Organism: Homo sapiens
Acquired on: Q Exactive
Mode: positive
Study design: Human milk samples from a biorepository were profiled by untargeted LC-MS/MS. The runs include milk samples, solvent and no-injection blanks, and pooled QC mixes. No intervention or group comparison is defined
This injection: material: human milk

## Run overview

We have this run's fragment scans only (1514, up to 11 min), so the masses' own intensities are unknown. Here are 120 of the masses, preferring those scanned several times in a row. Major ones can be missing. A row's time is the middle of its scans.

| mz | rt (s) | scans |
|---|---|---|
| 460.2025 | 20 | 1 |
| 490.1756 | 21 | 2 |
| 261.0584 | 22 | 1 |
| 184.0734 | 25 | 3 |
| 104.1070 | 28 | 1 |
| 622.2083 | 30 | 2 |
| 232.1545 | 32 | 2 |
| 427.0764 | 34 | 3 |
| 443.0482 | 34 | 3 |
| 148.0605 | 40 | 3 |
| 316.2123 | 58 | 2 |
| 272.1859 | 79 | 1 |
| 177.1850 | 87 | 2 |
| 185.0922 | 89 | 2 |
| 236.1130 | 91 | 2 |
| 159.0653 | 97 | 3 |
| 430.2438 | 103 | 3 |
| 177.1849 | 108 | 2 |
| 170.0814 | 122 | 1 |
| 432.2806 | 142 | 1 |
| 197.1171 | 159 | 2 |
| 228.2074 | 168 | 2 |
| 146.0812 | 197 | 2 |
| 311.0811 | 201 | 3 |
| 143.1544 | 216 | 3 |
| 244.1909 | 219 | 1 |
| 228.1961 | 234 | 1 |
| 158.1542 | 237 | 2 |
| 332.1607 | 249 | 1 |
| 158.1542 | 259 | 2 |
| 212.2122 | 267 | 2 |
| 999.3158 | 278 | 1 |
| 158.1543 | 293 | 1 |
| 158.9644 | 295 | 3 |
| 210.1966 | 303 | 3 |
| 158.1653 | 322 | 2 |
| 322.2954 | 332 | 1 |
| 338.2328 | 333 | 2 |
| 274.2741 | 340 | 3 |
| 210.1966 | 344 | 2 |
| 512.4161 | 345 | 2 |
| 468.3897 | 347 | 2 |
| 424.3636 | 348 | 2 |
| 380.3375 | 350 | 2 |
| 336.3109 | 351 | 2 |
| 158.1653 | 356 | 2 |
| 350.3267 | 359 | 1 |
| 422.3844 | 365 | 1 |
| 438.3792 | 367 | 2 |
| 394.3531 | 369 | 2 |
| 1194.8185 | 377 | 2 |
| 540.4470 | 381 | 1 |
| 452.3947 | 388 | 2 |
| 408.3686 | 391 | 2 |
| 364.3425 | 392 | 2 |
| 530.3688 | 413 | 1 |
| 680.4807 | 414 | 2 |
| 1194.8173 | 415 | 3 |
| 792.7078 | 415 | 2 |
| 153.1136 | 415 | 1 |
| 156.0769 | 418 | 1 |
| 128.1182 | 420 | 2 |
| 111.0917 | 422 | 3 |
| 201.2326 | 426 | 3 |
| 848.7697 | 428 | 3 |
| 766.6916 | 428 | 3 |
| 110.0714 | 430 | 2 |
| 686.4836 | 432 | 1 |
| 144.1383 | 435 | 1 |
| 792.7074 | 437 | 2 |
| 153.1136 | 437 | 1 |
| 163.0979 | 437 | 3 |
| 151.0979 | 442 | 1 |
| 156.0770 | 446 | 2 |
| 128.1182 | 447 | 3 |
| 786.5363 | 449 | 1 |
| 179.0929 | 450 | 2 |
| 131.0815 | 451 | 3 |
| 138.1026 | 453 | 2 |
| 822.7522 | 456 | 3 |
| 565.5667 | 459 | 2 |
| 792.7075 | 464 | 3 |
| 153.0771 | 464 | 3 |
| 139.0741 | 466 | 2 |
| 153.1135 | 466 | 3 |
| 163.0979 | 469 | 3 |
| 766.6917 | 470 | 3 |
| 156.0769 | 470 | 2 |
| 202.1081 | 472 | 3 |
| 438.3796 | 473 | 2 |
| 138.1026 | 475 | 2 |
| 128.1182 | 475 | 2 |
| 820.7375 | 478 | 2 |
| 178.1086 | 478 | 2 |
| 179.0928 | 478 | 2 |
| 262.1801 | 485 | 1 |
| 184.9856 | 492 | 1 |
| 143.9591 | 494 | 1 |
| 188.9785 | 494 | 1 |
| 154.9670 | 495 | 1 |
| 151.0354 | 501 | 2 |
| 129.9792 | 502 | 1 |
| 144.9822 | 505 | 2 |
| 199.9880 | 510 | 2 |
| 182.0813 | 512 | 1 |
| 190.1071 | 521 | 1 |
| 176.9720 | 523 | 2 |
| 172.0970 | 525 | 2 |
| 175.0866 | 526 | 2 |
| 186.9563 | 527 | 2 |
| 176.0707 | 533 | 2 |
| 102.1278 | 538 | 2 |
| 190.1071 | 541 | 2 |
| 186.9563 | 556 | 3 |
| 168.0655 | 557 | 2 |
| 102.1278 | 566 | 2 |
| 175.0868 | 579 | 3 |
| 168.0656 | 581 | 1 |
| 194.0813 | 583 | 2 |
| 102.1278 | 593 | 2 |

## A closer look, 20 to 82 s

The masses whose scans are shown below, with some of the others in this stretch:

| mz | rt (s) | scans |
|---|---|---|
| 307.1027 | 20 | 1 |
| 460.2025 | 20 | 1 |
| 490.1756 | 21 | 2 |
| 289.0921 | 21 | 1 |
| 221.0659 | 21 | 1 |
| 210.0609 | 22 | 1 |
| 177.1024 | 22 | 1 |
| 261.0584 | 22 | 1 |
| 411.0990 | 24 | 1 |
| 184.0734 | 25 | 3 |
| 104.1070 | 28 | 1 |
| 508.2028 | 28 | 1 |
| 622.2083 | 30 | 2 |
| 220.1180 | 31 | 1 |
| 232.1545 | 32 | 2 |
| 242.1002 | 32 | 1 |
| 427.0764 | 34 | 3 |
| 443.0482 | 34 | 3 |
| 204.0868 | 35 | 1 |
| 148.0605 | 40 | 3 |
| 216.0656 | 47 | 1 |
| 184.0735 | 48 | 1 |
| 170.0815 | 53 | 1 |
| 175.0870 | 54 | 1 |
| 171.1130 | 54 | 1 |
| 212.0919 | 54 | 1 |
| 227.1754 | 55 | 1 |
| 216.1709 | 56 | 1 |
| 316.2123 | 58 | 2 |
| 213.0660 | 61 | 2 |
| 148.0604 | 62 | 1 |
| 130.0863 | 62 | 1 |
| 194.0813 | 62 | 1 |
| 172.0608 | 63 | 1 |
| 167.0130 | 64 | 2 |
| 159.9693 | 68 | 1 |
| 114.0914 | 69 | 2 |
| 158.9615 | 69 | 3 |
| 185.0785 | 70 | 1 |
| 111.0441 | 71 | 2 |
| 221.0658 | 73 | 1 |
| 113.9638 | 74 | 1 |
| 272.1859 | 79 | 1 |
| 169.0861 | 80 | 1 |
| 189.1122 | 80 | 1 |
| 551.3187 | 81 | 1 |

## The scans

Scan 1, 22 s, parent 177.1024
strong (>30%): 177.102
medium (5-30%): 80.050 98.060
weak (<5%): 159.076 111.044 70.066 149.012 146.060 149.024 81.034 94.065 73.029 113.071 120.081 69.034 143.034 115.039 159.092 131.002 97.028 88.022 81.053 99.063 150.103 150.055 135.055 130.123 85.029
Assigned product ions: 98.060 C5H8NO+, 80.050 C5H6N+, 70.066 C4H8N+. [M+H]+ of C10H12N2O; best candidate, uncertain: cotinine, CN1C(=O)CCC1c1cccnc1. (p = 0.58). Class: Pyridines and derivatives.
Possible structures for C10H12N2O [M+H]+ (probability):
cotinine, CN1C(=O)CCC1c1cccnc1, p=58%
something else, p=42%

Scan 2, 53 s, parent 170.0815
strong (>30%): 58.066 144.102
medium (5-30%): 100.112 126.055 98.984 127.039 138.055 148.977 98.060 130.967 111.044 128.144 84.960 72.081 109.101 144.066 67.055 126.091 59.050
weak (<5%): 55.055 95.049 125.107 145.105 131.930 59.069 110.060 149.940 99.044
Ion C8H12NO3+, likely [M+H]+ of C8H11NO3; structure open. This scan alone may not settle the call. (p = 0.87)

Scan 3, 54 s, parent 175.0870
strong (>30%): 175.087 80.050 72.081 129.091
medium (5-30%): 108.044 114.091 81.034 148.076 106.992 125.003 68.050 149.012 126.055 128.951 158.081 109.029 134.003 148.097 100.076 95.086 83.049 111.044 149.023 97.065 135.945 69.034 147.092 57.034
Assigned product ions: 108.044 C6H6NO+, 81.034 C5H5O+, 80.050 C5H6N+. Best ion formula, uncertain: C10H11N2O+.

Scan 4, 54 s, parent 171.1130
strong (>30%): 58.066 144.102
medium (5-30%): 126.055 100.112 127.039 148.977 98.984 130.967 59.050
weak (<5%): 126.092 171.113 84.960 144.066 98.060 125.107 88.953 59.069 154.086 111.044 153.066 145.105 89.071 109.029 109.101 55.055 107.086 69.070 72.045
Assigned product ions: 144.102 C7H14NO2+, 126.055 C6H8NO2+, 58.066 C3H8N+. Ion C8H15N2O2+, likely [M+H]+ of C8H14N2O2; structure open. (p = 0.81)

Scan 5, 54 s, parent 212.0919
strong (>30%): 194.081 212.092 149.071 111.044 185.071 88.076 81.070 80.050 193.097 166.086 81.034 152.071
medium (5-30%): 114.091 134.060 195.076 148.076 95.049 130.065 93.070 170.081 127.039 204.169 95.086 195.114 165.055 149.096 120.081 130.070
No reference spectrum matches. Formula: undetermined. Neutral losses: H2O to 194.081, CH2O2 to 166.086, C2H4O2 to 152.071, C5H8O4 to 80.050. By mass alone: 111.044 C6H7O2+, 88.076 C4H10NO+, 81.070 C6H9+, 81.034 C5H5O+, 80.050 C5H6N+.

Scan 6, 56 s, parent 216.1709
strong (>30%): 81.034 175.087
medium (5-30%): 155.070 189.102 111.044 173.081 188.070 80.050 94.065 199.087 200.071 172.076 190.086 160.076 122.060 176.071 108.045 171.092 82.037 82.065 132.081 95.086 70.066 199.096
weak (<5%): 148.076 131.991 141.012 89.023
Composition C10H22N3O2+; not identified further. This scan alone may not settle the call.

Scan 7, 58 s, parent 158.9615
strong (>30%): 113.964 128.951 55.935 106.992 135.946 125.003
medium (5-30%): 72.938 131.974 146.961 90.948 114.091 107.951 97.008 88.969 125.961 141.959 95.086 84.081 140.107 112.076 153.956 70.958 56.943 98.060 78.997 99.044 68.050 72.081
Likely salt cluster ion. (p = 0.80)

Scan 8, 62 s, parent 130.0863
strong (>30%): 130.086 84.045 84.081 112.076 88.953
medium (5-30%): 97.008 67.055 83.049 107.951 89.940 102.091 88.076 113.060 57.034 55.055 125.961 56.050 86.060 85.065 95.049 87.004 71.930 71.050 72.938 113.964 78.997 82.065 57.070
Peaks explained: 112.076 C6H10NO+, 102.091 C5H12NO+, 84.081 C5H10N+, 84.045 C4H6NO+, 83.049 C5H7O+, 67.055 C5H7+. Ion C6H12NO2+, likely [M+H]+ of C6H11NO2; structure open. (p = 0.84)

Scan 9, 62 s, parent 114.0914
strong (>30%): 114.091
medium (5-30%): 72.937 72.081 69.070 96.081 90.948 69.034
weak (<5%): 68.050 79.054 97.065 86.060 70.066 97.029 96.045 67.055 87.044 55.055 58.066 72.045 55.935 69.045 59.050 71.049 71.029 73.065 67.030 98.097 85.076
Assigned ions: 96.081 C6H10N+, 72.081 C4H10N+, 69.070 C5H9+. Ion C6H12NO+, likely [M+H]+ of C6H11NO; structure open. (p = 0.80).
Possible structures for C6H11NO [M+H]+ (probability):
Caprolactam, OC1=NCCCCC1, p=13%
3-iminohexan-2-one, CCCC(=N)C(C)=O, p=5%
something else, p=82%

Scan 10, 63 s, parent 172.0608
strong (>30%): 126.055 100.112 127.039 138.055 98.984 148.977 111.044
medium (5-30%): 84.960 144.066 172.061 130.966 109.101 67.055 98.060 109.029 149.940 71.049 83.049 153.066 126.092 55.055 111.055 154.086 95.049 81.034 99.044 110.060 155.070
Composition C7H10NO4+; not identified further. This scan alone may not settle the call.

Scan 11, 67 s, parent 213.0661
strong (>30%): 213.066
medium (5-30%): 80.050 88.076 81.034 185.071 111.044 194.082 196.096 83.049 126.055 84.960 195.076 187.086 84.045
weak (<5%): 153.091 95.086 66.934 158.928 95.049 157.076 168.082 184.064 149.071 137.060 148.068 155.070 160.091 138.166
Fragments: 185.071 C11H9N2O+, 157.076 C10H9N2+, 81.034 C5H5O+. Best ion formula, uncertain: C12H9N2O2+.

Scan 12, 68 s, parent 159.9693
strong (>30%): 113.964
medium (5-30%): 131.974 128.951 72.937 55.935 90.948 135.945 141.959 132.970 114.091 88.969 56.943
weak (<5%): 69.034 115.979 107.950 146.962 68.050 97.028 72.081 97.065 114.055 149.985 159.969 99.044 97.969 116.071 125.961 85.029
Likely inorganic or metal-containing ion. (p = 0.80)

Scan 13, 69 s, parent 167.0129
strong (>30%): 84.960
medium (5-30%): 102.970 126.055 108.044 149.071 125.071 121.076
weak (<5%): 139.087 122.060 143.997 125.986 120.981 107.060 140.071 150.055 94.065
Probably not a sample metabolite as such: calcium adduct ion, CaC5H7N2O2+. (p = 0.65)

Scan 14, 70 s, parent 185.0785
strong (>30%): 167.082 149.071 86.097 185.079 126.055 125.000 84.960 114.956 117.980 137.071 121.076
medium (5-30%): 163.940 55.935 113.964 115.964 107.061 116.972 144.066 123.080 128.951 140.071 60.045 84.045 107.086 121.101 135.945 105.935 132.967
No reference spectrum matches. Formula: undetermined. By mass alone: 144.066 C6H10NO3+, 137.071 C7H9N2O+, 126.055 C6H8NO2+, 121.076 C7H9N2+, 107.061 C6H7N2+.

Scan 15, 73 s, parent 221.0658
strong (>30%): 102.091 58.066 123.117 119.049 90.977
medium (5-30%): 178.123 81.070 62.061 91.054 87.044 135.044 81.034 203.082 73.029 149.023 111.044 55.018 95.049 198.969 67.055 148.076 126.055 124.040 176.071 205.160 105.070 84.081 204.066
Best ion formula, uncertain: C8H13O7+. This scan alone may not settle the call. Some main peaks are unassigned, so the spectrum may be mixed.

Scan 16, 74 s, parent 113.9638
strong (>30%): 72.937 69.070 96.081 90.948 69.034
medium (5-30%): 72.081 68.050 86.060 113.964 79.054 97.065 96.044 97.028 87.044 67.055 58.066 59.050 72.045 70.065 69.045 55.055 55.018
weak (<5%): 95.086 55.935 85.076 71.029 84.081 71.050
Probably not a sample metabolite as such: iron adduct ion, FeC2H4NO+. (p = 0.97)

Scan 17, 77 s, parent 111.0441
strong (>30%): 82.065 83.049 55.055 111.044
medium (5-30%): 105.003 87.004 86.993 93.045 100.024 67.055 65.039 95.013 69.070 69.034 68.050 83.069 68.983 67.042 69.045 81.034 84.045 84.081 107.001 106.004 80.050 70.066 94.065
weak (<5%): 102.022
Fragment formulas: 95.013 C5H3O2+, 83.049 C5H7O+, 69.034 C4H5O+, 67.055 C5H7+, 65.039 C5H5+, 55.055 C4H7+. Ion C6H7O2+, likely [M+H]+ of C6H6O2; structure open.

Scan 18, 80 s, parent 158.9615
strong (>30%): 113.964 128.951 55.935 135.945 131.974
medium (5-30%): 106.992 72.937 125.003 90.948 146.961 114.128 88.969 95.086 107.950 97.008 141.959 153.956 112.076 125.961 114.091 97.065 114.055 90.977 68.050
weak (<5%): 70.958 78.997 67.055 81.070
Likely salt cluster ion. (p = 0.80)

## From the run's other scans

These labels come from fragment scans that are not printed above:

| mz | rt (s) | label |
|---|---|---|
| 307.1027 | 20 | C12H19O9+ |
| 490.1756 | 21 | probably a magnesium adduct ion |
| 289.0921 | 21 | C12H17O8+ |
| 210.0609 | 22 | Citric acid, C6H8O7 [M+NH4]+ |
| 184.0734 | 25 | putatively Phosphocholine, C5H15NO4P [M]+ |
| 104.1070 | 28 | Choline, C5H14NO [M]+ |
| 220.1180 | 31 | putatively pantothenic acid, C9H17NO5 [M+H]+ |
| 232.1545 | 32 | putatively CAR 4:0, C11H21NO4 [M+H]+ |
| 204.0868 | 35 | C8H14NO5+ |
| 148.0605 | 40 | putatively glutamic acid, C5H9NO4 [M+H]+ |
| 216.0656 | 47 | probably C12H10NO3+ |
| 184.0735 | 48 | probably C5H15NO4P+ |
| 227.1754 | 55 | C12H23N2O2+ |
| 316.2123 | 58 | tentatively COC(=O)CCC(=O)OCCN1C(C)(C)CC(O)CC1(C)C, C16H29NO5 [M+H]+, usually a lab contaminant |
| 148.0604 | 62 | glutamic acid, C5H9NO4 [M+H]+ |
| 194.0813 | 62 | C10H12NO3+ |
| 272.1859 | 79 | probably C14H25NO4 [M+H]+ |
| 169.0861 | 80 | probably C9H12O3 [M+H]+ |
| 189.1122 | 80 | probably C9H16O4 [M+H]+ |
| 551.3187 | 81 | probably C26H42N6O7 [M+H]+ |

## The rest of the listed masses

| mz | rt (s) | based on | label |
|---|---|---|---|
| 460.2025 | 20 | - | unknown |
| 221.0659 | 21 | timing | probably [M+2Na-H]+ of the molecule that gives 177.1024 (tentatively cotinine) |
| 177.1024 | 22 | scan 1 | tentatively cotinine, C10H12N2O [M+H]+ |
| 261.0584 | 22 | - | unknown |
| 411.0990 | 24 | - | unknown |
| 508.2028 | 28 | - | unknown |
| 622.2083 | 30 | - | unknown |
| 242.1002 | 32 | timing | probably [M+Na]+ of the molecule that gives 220.1180 (putatively pantothenic acid) |
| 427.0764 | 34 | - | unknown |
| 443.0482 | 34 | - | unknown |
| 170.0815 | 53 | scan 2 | probably C8H11NO3 [M+H]+ |
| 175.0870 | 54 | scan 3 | tentatively C10H11N2O+ |
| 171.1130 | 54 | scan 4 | probably C8H14N2O2 [M+H]+ |
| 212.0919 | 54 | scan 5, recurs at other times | unknown (perhaps background, or a peak's tail) |
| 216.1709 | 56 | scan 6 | probably C10H22N3O2+ |
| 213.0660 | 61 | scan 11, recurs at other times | tentatively C12H9N2O2+ (perhaps background, or a peak's tail) |
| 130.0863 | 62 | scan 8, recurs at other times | probably C6H11NO2 [M+H]+ (perhaps background, or a peak's tail) |
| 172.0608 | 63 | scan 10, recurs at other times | probably C7H10NO4+ (perhaps background, or a peak's tail) |
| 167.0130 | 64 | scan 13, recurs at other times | probably a calcium adduct ion (perhaps background, or a peak's tail) |
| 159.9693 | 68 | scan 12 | probably an inorganic or metal-containing ion |
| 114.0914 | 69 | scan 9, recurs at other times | probably C6H11NO [M+H]+ (perhaps background, or a peak's tail) |
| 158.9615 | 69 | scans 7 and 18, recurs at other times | probably a salt cluster ion (perhaps background, or a peak's tail) |
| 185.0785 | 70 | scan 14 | unknown |
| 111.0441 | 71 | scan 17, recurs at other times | probably C6H6O2 [M+H]+ (perhaps background, or a peak's tail) |
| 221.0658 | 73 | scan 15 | tentatively C8H13O7+ (the spectrum may be mixed) |
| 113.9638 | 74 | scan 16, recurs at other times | probably an iron adduct ion (perhaps background, or a peak's tail) |

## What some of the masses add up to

- At 22 s, 2 masses probably come from one molecule, tentatively cotinine (C10H12N2O): 177.1024 [M+H]+ and 221.0659 [M+2Na-H]+.
- At 31 s, 2 masses probably come from one molecule, putatively pantothenic acid (C9H17NO5): 220.1180 [M+H]+ and 242.1002 [M+Na]+.